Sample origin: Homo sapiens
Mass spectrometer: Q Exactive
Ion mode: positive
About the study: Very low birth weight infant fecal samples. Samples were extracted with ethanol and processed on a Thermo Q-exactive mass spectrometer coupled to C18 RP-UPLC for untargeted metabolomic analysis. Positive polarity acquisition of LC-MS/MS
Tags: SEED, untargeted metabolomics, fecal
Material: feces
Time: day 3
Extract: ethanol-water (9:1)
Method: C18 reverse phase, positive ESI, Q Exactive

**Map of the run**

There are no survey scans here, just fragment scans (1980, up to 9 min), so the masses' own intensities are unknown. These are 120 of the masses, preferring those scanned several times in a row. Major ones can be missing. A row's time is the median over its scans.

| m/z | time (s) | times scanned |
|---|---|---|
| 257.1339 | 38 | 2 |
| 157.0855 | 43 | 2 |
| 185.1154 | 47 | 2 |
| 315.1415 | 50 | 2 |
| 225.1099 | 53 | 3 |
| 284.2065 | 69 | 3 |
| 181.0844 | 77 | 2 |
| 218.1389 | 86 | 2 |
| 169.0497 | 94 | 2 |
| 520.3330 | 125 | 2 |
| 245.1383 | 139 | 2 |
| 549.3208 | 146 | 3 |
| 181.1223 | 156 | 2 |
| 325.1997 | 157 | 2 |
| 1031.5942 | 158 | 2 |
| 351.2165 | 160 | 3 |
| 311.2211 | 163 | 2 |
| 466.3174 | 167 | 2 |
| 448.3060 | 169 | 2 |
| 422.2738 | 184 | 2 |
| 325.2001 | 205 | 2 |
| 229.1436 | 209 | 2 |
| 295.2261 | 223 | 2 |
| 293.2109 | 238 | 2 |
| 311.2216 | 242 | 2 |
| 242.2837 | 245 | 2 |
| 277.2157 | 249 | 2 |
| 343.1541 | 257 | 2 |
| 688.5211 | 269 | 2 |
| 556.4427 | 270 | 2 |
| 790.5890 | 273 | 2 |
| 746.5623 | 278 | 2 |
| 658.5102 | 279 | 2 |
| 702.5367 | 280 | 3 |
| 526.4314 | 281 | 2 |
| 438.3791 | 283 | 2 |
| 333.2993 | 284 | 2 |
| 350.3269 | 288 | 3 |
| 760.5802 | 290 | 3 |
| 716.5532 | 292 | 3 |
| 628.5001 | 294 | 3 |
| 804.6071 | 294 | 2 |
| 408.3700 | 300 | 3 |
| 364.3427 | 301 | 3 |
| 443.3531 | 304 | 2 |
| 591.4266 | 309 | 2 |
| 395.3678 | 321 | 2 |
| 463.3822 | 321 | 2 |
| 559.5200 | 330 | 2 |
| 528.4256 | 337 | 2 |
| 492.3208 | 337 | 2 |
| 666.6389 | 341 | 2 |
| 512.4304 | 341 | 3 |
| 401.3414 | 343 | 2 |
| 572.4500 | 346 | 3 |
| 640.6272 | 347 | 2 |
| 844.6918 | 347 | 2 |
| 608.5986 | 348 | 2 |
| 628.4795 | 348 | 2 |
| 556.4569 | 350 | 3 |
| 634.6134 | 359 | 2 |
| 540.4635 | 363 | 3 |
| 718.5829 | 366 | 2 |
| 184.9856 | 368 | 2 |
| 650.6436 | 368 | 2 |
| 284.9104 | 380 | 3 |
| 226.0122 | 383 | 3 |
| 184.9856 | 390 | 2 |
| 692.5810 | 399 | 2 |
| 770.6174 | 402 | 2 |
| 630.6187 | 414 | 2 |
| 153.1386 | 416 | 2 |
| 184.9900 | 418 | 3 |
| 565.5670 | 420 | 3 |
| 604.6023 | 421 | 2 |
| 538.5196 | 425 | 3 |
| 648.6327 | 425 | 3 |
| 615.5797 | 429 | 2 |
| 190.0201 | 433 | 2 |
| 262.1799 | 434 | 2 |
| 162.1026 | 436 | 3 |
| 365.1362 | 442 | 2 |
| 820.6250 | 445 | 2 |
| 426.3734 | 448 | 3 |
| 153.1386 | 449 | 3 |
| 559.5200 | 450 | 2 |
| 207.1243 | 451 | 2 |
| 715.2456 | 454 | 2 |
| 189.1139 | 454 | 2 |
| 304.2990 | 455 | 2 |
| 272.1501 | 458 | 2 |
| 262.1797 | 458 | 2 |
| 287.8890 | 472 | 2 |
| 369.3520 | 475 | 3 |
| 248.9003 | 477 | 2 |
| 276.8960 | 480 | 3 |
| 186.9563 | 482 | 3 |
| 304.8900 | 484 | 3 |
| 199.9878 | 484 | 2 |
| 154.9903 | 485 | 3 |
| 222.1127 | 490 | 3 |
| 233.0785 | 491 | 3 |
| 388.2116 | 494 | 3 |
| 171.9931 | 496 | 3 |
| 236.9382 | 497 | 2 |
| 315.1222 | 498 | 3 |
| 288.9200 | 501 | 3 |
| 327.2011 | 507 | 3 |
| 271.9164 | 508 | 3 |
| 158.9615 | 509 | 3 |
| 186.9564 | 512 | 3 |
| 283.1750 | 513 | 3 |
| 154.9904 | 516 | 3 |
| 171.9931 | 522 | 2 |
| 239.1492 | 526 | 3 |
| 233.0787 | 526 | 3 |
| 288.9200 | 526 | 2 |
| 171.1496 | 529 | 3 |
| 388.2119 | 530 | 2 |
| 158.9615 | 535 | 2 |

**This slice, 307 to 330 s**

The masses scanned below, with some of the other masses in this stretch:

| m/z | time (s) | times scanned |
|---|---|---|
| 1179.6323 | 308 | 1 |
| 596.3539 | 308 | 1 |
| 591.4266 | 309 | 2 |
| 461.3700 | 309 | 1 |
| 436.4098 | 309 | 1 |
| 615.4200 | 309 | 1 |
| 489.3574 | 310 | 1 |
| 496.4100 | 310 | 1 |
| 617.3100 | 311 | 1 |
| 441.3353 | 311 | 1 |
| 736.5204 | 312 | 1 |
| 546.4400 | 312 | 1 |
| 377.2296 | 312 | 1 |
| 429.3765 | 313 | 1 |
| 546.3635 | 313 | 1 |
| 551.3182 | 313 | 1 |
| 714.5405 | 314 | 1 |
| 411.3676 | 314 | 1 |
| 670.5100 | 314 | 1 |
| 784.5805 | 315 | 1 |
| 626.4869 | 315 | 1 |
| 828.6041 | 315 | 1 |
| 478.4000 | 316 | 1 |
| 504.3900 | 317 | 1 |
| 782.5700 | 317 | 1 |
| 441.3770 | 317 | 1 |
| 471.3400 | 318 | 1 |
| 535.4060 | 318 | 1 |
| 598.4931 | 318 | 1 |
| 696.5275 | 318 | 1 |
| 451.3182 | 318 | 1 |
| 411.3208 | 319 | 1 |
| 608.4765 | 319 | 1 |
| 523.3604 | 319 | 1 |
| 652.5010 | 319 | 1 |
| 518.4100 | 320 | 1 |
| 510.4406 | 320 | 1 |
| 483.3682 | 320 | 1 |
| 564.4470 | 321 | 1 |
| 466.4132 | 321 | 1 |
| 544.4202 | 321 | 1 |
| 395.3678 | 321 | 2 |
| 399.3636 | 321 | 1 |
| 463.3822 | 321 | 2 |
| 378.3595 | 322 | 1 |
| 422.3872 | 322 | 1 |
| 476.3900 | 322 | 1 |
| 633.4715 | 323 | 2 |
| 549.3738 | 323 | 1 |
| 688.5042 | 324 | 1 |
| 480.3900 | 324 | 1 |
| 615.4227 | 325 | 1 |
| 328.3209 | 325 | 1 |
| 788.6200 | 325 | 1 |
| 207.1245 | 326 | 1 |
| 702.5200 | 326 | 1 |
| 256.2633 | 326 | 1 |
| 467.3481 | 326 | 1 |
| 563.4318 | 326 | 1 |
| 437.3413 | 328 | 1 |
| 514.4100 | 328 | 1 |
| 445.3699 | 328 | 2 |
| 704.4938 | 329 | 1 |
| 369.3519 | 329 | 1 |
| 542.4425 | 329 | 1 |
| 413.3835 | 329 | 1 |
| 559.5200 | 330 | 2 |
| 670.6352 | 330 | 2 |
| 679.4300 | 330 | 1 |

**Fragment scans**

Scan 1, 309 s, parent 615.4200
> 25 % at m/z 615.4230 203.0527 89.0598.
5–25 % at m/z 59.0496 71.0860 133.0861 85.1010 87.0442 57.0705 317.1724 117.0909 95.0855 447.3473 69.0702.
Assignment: C35H60NaO7+; most likely C35H60O7 as [M+Na]+. No structure assigned. Likely class: Steroids and steroid derivatives.
Peak formulas, by exact mass:
- m/z 615.4230 precursor
- m/z 317.1724 C17H26NaO4+
- m/z 203.0527 C6H12NaO6+
- m/z 117.0909 C6H13O2+
- m/z 95.0855 C7H11+
- m/z 87.0442 C4H7O2+
- m/z 85.1010 C6H13+
- m/z 71.0860 C5H11+
- m/z 69.0702 C5H9+
- m/z 59.0496 C3H7O+
- m/z 57.0705 C4H9+

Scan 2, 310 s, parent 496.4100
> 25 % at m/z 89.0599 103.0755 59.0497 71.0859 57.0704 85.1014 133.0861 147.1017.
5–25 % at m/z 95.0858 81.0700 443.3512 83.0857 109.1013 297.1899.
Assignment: By mass alone: 109.1013 C8H13+, 95.0858 C7H11+, 89.0599 C4H9O2+, 85.1014 C6H13+, 83.0857 C6H11+, 81.0700 C6H9+, 71.0859 C5H11+, 59.0497 C3H7O+, 57.0704 C4H9+. Often a marker: 89.0599 (polyethylene glycol unit); isomers are possible. No confident formula. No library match.

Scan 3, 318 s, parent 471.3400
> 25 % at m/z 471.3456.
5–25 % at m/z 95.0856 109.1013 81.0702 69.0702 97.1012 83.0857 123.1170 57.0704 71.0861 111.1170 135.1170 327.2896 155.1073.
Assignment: By mass alone: 155.1073 C9H15O2+, 135.1170 C10H15+, 123.1170 C9H15+, 111.1170 C8H15+, 109.1013 C8H13+, 97.1012 C7H13+, 95.0856 C7H11+, 83.0857 C6H11+, 81.0702 C6H9+, 71.0861 C5H11+, 69.0702 C5H9+, 57.0704 C4H9+. No confident formula. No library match.

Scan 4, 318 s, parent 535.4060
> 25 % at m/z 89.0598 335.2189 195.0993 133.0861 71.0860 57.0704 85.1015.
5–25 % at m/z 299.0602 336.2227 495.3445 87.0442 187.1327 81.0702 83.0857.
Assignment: By mass alone: 89.0598 C4H9O2+, 87.0442 C4H7O2+, 85.1015 C6H13+, 83.0857 C6H11+, 81.0702 C6H9+, 71.0860 C5H11+, 57.0704 C4H9+. Often a marker: 89.0598 (polyethylene glycol unit); isomers are possible. No confident formula. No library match.

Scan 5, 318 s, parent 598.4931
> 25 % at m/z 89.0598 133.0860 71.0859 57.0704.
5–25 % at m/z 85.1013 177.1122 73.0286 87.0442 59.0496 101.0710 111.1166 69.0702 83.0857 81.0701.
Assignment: [M+NH4]+ of C31H64O9; a weak lead is CCCCCCCCCCCCCCCOCCOCCOCCOCCOCCOCCOCCOCCO or something close to it. Likely class: Organooxygen compounds.
Peak formulas, by exact mass:
- m/z 111.1166 C8H15+
- m/z 87.0442 C4H7O2+
- m/z 85.1013 C6H13+
- m/z 83.0857 C6H11+
- m/z 81.0701 C6H9+
- m/z 73.0286 C3H5O2+
- m/z 71.0859 C5H11+
- m/z 69.0702 C5H9+
- m/z 59.0496 C3H7O+
- m/z 57.0704 C4H9+

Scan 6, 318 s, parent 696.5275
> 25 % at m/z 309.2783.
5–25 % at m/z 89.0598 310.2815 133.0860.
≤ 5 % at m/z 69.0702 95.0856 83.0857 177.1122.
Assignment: [M+NH4]+ of C36H70O11; a weak lead is CCCCCCCCC=CCCCCCCCC(=O)OCCOCCOCCOCCOCCOCCOCCOCCOCCO or something close to it.
Peak formulas, by exact mass:
- m/z 309.2783 C20H37O2+
- m/z 133.0860 C6H13O3+
- m/z 89.0598 C4H9O2+

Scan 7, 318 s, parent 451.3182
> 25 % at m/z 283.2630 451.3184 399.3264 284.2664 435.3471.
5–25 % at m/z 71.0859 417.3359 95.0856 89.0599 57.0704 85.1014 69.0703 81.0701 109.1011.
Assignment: By mass alone: 109.1011 C8H13+, 95.0856 C7H11+, 89.0599 C4H9O2+, 85.1014 C6H13+, 81.0701 C6H9+, 71.0859 C5H11+, 69.0703 C5H9+, 57.0704 C4H9+. Tentative formulas, best first: C30H43O3+ 0.48. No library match.

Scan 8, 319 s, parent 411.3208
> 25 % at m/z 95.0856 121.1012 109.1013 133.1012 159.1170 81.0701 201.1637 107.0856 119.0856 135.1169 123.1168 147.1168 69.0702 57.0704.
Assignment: By mass alone: 159.1170 C12H15+, 147.1168 C11H15+, 135.1169 C10H15+, 133.1012 C10H13+, 123.1168 C9H15+, 121.1012 C9H13+, 119.0856 C9H11+, 109.1013 C8H13+, 107.0856 C8H11+, 95.0856 C7H11+, 81.0701 C6H9+, 69.0702 C5H9+, 57.0704 C4H9+. Tentative formulas, best first: C23H43N2O4+ 0.47. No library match.

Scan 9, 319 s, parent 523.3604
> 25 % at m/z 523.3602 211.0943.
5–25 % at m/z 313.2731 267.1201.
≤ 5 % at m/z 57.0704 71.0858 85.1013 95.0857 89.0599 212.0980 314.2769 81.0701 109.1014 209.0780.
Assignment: Ion formula probably C28H52NaO7+.
Peak formulas, by exact mass:
- m/z 523.3602 precursor
- m/z 313.2731 C19H37O3+
- m/z 267.1201 C12H20NaO5+
- m/z 211.0943 C9H16NaO4+
- m/z 209.0780 C9H14NaO4+
- m/z 109.1014 C8H13+
- m/z 95.0857 C7H11+
- m/z 85.1013 C6H13+
- m/z 81.0701 C6H9+
- m/z 71.0858 C5H11+
- m/z 57.0704 C4H9+

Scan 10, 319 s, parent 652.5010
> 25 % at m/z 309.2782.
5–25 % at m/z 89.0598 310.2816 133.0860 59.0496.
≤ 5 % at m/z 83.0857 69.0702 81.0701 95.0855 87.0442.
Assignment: [M+NH4]+ of C34H66O10; a weak lead is CCCCCCCCC=CCCCCCCCC(=O)OCCOCCOCCOCCOCCOCCOCCOCCO or something close to it.
Peak formulas, by exact mass:
- m/z 309.2782 C20H37O2+
- m/z 59.0496 C3H7O+

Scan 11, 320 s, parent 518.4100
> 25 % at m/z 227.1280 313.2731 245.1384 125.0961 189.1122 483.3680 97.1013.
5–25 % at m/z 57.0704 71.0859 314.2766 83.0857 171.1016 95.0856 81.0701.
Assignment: Ion formula probably C28H56NO7+.
Peak formulas, by exact mass:
- m/z 483.3680 C28H51O6+ loss of H2O + NH3
- m/z 313.2731 C19H37O3+
- m/z 245.1384 C12H21O5+
- m/z 227.1280 C12H19O4+
- m/z 189.1122 C9H17O4+
- m/z 171.1016 C9H15O3+
- m/z 125.0961 C8H13O+
- m/z 97.1013 C7H13+
- m/z 95.0856 C7H11+
- m/z 83.0857 C6H11+
- m/z 81.0701 C6H9+
- m/z 71.0859 C5H11+
- m/z 57.0704 C4H9+

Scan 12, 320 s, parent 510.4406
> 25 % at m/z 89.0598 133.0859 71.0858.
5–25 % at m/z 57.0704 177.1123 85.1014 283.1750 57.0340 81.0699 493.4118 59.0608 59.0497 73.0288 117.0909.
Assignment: [M+NH4]+ of C27H56O7; a weak lead is CCCCCCCCCCCCCCCOCCOCCOCCOCCOCCOCCO or something close to it. Likely class: Organooxygen compounds.
Peak formulas, by exact mass:
- m/z 493.4118 C27H57O7+ loss of NH3
- m/z 283.1750 C12H27O7+
- m/z 117.0909 C6H13O2+
- m/z 85.1014 C6H13+
- m/z 81.0699 C6H9+
- m/z 73.0288 C3H5O2+
- m/z 71.0858 C5H11+
- m/z 59.0497 C3H7O+
- m/z 57.0704 C4H9+
- m/z 57.0340 C3H5O+

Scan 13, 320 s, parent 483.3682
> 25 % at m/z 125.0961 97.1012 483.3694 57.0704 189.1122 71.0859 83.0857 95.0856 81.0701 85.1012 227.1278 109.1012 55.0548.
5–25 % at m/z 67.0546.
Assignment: Ion formula probably C28H51O6+. May be an in-source fragment.
Peak formulas, by exact mass:
- m/z 483.3694 precursor
- m/z 227.1278 C12H19O4+
- m/z 189.1122 C9H17O4+
- m/z 125.0961 C8H13O+
- m/z 109.1012 C8H13+
- m/z 97.1012 C7H13+
- m/z 95.0856 C7H11+
- m/z 85.1012 C6H13+
- m/z 83.0857 C6H11+
- m/z 81.0701 C6H9+
- m/z 71.0859 C5H11+
- m/z 67.0546 C5H7+
- m/z 57.0704 C4H9+
- m/z 55.0548 C4H7+

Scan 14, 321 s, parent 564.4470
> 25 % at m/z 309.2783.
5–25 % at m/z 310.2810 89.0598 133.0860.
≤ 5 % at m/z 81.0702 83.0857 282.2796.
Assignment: [M+NH4]+ of C30H58O8; a weak lead is CCCCCCCCC=CCCCCCCCC(=O)OCCOCCOCCOCCOCCOCCO or something close to it.
Peak formulas, by exact mass:
- m/z 309.2783 C20H37O2+

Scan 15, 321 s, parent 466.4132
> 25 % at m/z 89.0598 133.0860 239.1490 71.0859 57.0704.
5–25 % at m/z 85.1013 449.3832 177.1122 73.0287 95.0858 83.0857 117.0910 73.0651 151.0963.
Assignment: [M+NH4]+ of C25H52O6; a weak lead is CCCCCCCCCCCCCCCOCCOCCOCCOCCOCCO or something close to it. Likely class: Organooxygen compounds.
Peak formulas, by exact mass:
- m/z 449.3832 C25H53O6+ loss of NH3
- m/z 239.1490 C10H23O6+
- m/z 151.0963 C6H15O4+
- m/z 117.0910 C6H13O2+
- m/z 95.0858 C7H11+
- m/z 85.1013 C6H13+
- m/z 83.0857 C6H11+
- m/z 73.0651 C4H9O+
- m/z 73.0287 C3H5O2+
- m/z 71.0859 C5H11+
- m/z 57.0704 C4H9+

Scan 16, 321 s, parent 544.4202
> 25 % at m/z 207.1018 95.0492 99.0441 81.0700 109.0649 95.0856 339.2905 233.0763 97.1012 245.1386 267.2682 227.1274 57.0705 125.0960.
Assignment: C30H58NO7+; most likely C30H54O7 as [M+NH4]+. No structure assigned.
Peak formulas, by exact mass:
- m/z 339.2905 C21H39O3+
- m/z 267.2682 C18H35O+
- m/z 245.1386 C12H21O5+
- m/z 227.1274 C12H19O4+
- m/z 207.1018 C12H15O3+
- m/z 125.0960 C8H13O+
- m/z 109.0649 C7H9O+
- m/z 99.0441 C5H7O2+
- m/z 97.1012 C7H13+
- m/z 95.0856 C7H11+
- m/z 95.0492 C6H7O+
- m/z 81.0700 C6H9+
- m/z 57.0705 C4H9+

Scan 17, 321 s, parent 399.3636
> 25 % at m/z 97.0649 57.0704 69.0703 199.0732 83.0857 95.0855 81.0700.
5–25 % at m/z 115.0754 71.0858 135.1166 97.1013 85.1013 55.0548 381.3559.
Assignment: C28H47O+; most likely C28H46O as [M+H]+. No structure assigned.
Peak formulas, by exact mass:
- m/z 135.1166 C10H15+
- m/z 97.1013 C7H13+
- m/z 97.0649 C6H9O+
- m/z 95.0855 C7H11+
- m/z 85.1013 C6H13+
- m/z 83.0857 C6H11+
- m/z 81.0700 C6H9+
- m/z 71.0858 C5H11+
- m/z 69.0703 C5H9+
- m/z 57.0704 C4H9+
- m/z 55.0548 C4H7+
Structure candidates for C28H46O [M+H]+, most likely first:
- ergosta-5,7-dien-3betabeta-ol, CC(C)C(C)CCC(C)C1CCC2C3=CC=C4CC(O)CCC4(C)C3CCC21C: 11%
- 22-Dihydroergocalciferol, C=C1CCC(O)CC1=CC=C1CCCC2(C)C1CCC2C(C)CCC(C)C(C)C: 5%
- other: 84%

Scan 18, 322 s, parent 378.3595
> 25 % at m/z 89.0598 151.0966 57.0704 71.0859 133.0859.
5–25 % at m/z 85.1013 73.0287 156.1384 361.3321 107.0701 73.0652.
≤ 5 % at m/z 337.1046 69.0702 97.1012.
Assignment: [M+NH4]+ of C21H44O4; a weak lead is 2-[2-(2-pentadecoxyethoxy)ethoxy]ethanol, CCCCCCCCCCCCCCCOCCOCCOCCO or something close to it. Likely class: Organooxygen compounds.
Peak formulas, by exact mass:
- m/z 361.3321 C21H45O4+ loss of NH3
- m/z 156.1384 C9H18NO+
- m/z 151.0966 C6H15O4+
- m/z 107.0701 C4H11O3+
- m/z 97.1012 C7H13+
- m/z 85.1013 C6H13+
- m/z 73.0652 C4H9O+
- m/z 73.0287 C3H5O2+
- m/z 71.0859 C5H11+
- m/z 69.0702 C5H9+
- m/z 57.0704 C4H9+

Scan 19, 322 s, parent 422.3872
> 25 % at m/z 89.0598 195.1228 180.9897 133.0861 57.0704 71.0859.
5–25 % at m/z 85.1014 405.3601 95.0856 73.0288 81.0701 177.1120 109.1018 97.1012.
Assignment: C23H52NO5+; most likely C23H48O5 as [M+NH4]+. No structure assigned. This scan alone may not settle the call.
Peak formulas, by exact mass:
- m/z 405.3601 C23H49O5+ loss of NH3
- m/z 195.1228 C8H19O5+
- m/z 109.1018 C8H13+
- m/z 97.1012 C7H13+
- m/z 95.0856 C7H11+
- m/z 85.1014 C6H13+
- m/z 81.0701 C6H9+
- m/z 73.0288 C3H5O2+
- m/z 71.0859 C5H11+
- m/z 57.0704 C4H9+
Structure candidates for C23H48O5 [M+NH4]+, most likely first:
- 2-[2-[2-(2-pentadecoxyethoxy)ethoxy]ethoxy]ethanol, CCCCCCCCCCCCCCCOCCOCCOCCOCCO: 38%
- other: 62%

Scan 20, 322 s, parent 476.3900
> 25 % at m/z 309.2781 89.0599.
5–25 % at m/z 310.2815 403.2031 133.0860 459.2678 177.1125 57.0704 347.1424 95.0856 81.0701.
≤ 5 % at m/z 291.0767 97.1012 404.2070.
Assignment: By mass alone: 95.0856 C7H11+, 89.0599 C4H9O2+, 81.0701 C6H9+, 57.0704 C4H9+. Often a marker: 89.0599 (polyethylene glycol unit); isomers are possible. No confident formula. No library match.

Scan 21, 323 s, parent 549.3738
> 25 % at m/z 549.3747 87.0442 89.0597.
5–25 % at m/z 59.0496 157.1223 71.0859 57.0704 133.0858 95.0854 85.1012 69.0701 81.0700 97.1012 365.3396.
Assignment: Elutes with scan 16, and together they fit one molecule, C30H54O7, as [M+NH4]+ there and [M+Na]+ here. So this ion is probably C30H54NaO7+.
Peak formulas, by exact mass:
- m/z 549.3747 precursor
- m/z 157.1223 C9H17O2+
- m/z 97.1012 C7H13+
- m/z 95.0854 C7H11+
- m/z 87.0442 C4H7O2+
- m/z 85.1012 C6H13+
- m/z 81.0700 C6H9+
- m/z 71.0859 C5H11+
- m/z 69.0701 C5H9+
- m/z 59.0496 C3H7O+
- m/z 57.0704 C4H9+

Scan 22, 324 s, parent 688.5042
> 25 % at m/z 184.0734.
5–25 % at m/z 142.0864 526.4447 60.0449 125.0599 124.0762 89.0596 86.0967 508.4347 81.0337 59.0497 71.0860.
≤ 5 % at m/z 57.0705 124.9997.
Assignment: By mass alone: 89.0596 C4H9O2+, 86.0967 C5H12N+, 71.0860 C5H11+, 60.0449 C2H6NO+, 59.0497 C3H7O+. Tentative formulas, best first: C41H71NO5P+ 0.12. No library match.

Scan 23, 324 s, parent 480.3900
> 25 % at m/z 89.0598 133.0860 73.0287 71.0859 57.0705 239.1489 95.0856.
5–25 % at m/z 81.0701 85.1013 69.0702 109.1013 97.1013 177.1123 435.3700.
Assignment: C25H54NO7+; most likely C25H50O7 as [M+NH4]+. No structure assigned. Likely class: Carboxylic acids and derivatives.
Peak formulas, by exact mass:
- m/z 435.3700 C24H51O6+ loss of CH3NO
- m/z 239.1489 C10H23O6+
- m/z 109.1013 C8H13+
- m/z 97.1013 C7H13+
- m/z 95.0856 C7H11+
- m/z 85.1013 C6H13+
- m/z 81.0701 C6H9+
- m/z 73.0287 C3H5O2+
- m/z 71.0859 C5H11+
- m/z 69.0702 C5H9+
- m/z 57.0705 C4H9+
Structure candidates for C25H50O7 [M+NH4]+, most likely first:
- CCCCCCCCCCCCCCOCCOCCOCCOCCOCCOC=O (in silico): 11%
- CCCCCCCCCCCCCOCCOCCOCCOCCOCCOC(C)=O: 5%
- other: 84%

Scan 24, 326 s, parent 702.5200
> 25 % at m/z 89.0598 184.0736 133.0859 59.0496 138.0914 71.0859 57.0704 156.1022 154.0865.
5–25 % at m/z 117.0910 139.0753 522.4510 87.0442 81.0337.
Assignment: By mass alone: 89.0598 C4H9O2+, 87.0442 C4H7O2+, 71.0859 C5H11+, 59.0496 C3H7O+, 57.0704 C4H9+. Often a marker: 89.0598 (polyethylene glycol unit); isomers are possible. No confident formula. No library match.

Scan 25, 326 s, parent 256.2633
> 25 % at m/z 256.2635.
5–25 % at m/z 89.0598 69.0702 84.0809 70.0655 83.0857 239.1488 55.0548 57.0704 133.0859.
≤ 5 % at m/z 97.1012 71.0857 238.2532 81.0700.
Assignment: C16H34NO+; most likely C16H33NO as [M+H]+. No structure assigned.
Peak formulas, by exact mass:
- m/z 256.2635 precursor
- m/z 238.2532 C16H32N+ loss of H2O
- m/z 97.1012 C7H13+
- m/z 84.0809 C5H10N+
- m/z 83.0857 C6H11+
- m/z 81.0700 C6H9+
- m/z 71.0857 C5H11+
- m/z 70.0655 C4H8N+
- m/z 69.0702 C5H9+
- m/z 57.0704 C4H9+
- m/z 55.0548 C4H7+

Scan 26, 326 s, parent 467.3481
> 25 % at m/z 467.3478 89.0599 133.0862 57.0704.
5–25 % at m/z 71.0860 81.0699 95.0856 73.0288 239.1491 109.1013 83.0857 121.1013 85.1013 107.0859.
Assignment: C29H48NaO3+; most likely C29H48O3 as [M+Na]+. No structure assigned. Likely class: Steroids and steroid derivatives. This ion alone may not settle the call.
Peak formulas, by exact mass:
- m/z 467.3478 precursor
- m/z 121.1013 C9H13+
- m/z 109.1013 C8H13+
- m/z 107.0859 C8H11+
- m/z 95.0856 C7H11+
- m/z 85.1013 C6H13+
- m/z 83.0857 C6H11+
- m/z 81.0699 C6H9+
- m/z 73.0288 C3H5O2+
- m/z 71.0860 C5H11+
- m/z 57.0704 C4H9+

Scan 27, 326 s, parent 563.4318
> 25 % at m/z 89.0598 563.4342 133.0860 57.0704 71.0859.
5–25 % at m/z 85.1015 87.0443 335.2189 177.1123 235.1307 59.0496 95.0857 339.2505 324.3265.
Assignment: By mass alone: 95.0857 C7H11+, 89.0598 C4H9O2+, 87.0443 C4H7O2+, 85.1015 C6H13+, 71.0859 C5H11+, 59.0496 C3H7O+, 57.0704 C4H9+. Often a marker: 89.0598 (polyethylene glycol unit); isomers are possible. No confident formula. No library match.

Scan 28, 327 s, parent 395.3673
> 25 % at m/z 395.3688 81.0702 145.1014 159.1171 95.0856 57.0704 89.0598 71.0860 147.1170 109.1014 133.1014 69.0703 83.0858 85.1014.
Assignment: C29H47+; most likely C29H50O2 as [M+H-2H2O]+. No structure assigned.
Peak formulas, by exact mass:
- m/z 395.3688 precursor
- m/z 159.1171 C12H15+
- m/z 147.1170 C11H15+
- m/z 145.1014 C11H13+
- m/z 133.1014 C10H13+
- m/z 109.1014 C8H13+
- m/z 95.0856 C7H11+
- m/z 85.1014 C6H13+
- m/z 83.0858 C6H11+
- m/z 81.0702 C6H9+
- m/z 71.0860 C5H11+
- m/z 69.0703 C5H9+
- m/z 57.0704 C4H9+

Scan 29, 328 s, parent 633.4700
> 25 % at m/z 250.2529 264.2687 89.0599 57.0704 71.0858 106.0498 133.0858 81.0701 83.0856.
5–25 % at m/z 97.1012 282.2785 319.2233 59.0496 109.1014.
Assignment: C36H66NaO7+; most likely C36H66O7 as [M+Na]+. No structure assigned.
Peak formulas, by exact mass:
- m/z 319.2233 C18H32NaO3+
- m/z 109.1014 C8H13+
- m/z 97.1012 C7H13+
- m/z 83.0856 C6H11+
- m/z 81.0701 C6H9+
- m/z 71.0858 C5H11+
- m/z 59.0496 C3H7O+
- m/z 57.0704 C4H9+

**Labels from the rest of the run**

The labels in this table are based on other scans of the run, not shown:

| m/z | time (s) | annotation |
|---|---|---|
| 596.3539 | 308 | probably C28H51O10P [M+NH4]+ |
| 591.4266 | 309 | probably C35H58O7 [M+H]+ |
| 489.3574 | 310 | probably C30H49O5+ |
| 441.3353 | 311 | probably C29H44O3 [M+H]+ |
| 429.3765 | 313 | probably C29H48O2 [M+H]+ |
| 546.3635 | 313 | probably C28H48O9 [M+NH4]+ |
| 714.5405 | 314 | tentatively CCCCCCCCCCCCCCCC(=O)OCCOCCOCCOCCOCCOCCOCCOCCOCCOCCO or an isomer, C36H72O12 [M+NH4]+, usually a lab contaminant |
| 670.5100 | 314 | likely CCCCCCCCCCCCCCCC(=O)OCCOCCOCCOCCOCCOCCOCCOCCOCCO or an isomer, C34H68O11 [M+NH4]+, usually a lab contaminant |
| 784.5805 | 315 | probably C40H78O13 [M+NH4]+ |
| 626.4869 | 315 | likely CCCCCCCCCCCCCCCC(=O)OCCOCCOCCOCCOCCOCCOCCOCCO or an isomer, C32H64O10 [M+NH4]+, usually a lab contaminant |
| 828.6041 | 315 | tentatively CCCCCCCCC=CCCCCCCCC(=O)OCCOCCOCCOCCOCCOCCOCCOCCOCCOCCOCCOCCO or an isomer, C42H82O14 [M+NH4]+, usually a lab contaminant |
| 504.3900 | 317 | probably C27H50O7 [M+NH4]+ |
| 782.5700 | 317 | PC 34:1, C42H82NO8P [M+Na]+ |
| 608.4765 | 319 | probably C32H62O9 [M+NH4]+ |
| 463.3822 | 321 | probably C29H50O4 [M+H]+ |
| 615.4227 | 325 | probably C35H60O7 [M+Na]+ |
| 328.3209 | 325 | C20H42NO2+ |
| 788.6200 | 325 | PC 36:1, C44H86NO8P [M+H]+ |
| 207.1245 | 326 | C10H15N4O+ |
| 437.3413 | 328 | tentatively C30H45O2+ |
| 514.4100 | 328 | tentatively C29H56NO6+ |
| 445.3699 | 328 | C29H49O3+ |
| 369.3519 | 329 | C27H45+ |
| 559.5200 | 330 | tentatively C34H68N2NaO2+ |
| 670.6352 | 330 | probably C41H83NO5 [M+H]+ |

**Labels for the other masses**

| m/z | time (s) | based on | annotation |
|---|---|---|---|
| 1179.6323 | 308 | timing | probably [2M+Na]+ of the molecule that gives 596.3539 (C28H51O10P) |
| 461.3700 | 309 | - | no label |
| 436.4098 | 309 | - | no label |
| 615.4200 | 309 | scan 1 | probably C35H60O7 [M+Na]+ |
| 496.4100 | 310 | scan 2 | no label |
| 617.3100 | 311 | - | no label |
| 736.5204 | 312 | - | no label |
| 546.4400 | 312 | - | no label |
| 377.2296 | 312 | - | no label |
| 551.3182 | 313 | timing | probably [M+Na]+ of the molecule that gives 546.3635 (C28H48O9) |
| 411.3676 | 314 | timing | probably [M+H-H2O]+ of the molecule that gives 429.3765 (C29H48O2) |
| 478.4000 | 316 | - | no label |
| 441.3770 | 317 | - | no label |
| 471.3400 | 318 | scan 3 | no label |
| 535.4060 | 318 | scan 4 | no label |
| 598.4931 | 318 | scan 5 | tentatively CCCCCCCCCCCCCCCOCCOCCOCCOCCOCCOCCOCCOCCO or an isomer, C31H64O9 [M+NH4]+, usually a lab contaminant |
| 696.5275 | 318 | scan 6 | tentatively CCCCCCCCC=CCCCCCCCC(=O)OCCOCCOCCOCCOCCOCCOCCOCCOCCO or an isomer, C36H70O11 [M+NH4]+, usually a lab contaminant |
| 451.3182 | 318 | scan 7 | no label |
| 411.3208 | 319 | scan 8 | no label |
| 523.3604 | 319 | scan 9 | tentatively C28H52NaO7+ |
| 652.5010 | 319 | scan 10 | tentatively CCCCCCCCC=CCCCCCCCC(=O)OCCOCCOCCOCCOCCOCCOCCOCCO or an isomer, C34H66O10 [M+NH4]+, usually a lab contaminant |
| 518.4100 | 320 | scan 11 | tentatively C28H56NO7+ |
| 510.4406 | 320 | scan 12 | tentatively CCCCCCCCCCCCCCCOCCOCCOCCOCCOCCOCCO or an isomer, C27H56O7 [M+NH4]+, usually a lab contaminant |
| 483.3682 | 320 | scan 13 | tentatively C28H51O6+ |
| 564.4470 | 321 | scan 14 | tentatively CCCCCCCCC=CCCCCCCCC(=O)OCCOCCOCCOCCOCCOCCO or an isomer, C30H58O8 [M+NH4]+, usually a lab contaminant |
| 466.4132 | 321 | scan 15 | tentatively CCCCCCCCCCCCCCCOCCOCCOCCOCCOCCO or an isomer, C25H52O6 [M+NH4]+, usually a lab contaminant |
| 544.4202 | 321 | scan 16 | probably C30H54O7 [M+NH4]+ |
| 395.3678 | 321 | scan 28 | probably C29H50O2 [M+H-2H2O]+ |
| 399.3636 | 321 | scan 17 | probably C28H46O [M+H]+ |
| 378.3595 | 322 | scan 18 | tentatively 2-[2-(2-pentadecoxyethoxy)ethoxy]ethanol or an isomer, C21H44O4 [M+NH4]+, usually a lab contaminant |
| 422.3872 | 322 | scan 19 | probably C23H48O5 [M+NH4]+ |
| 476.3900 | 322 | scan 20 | no label |
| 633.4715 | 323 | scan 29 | probably C36H66O7 [M+Na]+ |
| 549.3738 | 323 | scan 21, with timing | probably [M+Na]+ of the molecule that gives 544.4202 (C30H54O7) |
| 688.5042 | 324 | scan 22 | no label |
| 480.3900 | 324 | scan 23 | probably C25H50O7 [M+NH4]+ |
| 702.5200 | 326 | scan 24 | no label |
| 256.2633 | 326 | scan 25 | probably C16H33NO [M+H]+ |
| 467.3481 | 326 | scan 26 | probably C29H48O3 [M+Na]+ |
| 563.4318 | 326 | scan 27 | no label |
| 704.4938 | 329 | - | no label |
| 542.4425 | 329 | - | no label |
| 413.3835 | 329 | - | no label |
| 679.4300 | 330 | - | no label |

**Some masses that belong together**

- At 308 s, 2 masses probably come from one molecule, C28H51O10P: 596.3539 [M+NH4]+ and 1179.6323 [2M+Na]+.
- At 313 s, 2 masses probably come from one molecule, C29H48O2: 429.3765 [M+H]+ and 411.3676 [M+H-H2O]+.
- At 313 s, 2 masses probably come from one molecule, C28H48O9: 546.3635 [M+NH4]+ and 551.3182 [M+Na]+.
- At 321 s, 2 masses probably come from one molecule, C30H54O7: 544.4202 [M+NH4]+ and 549.3738 [M+Na]+.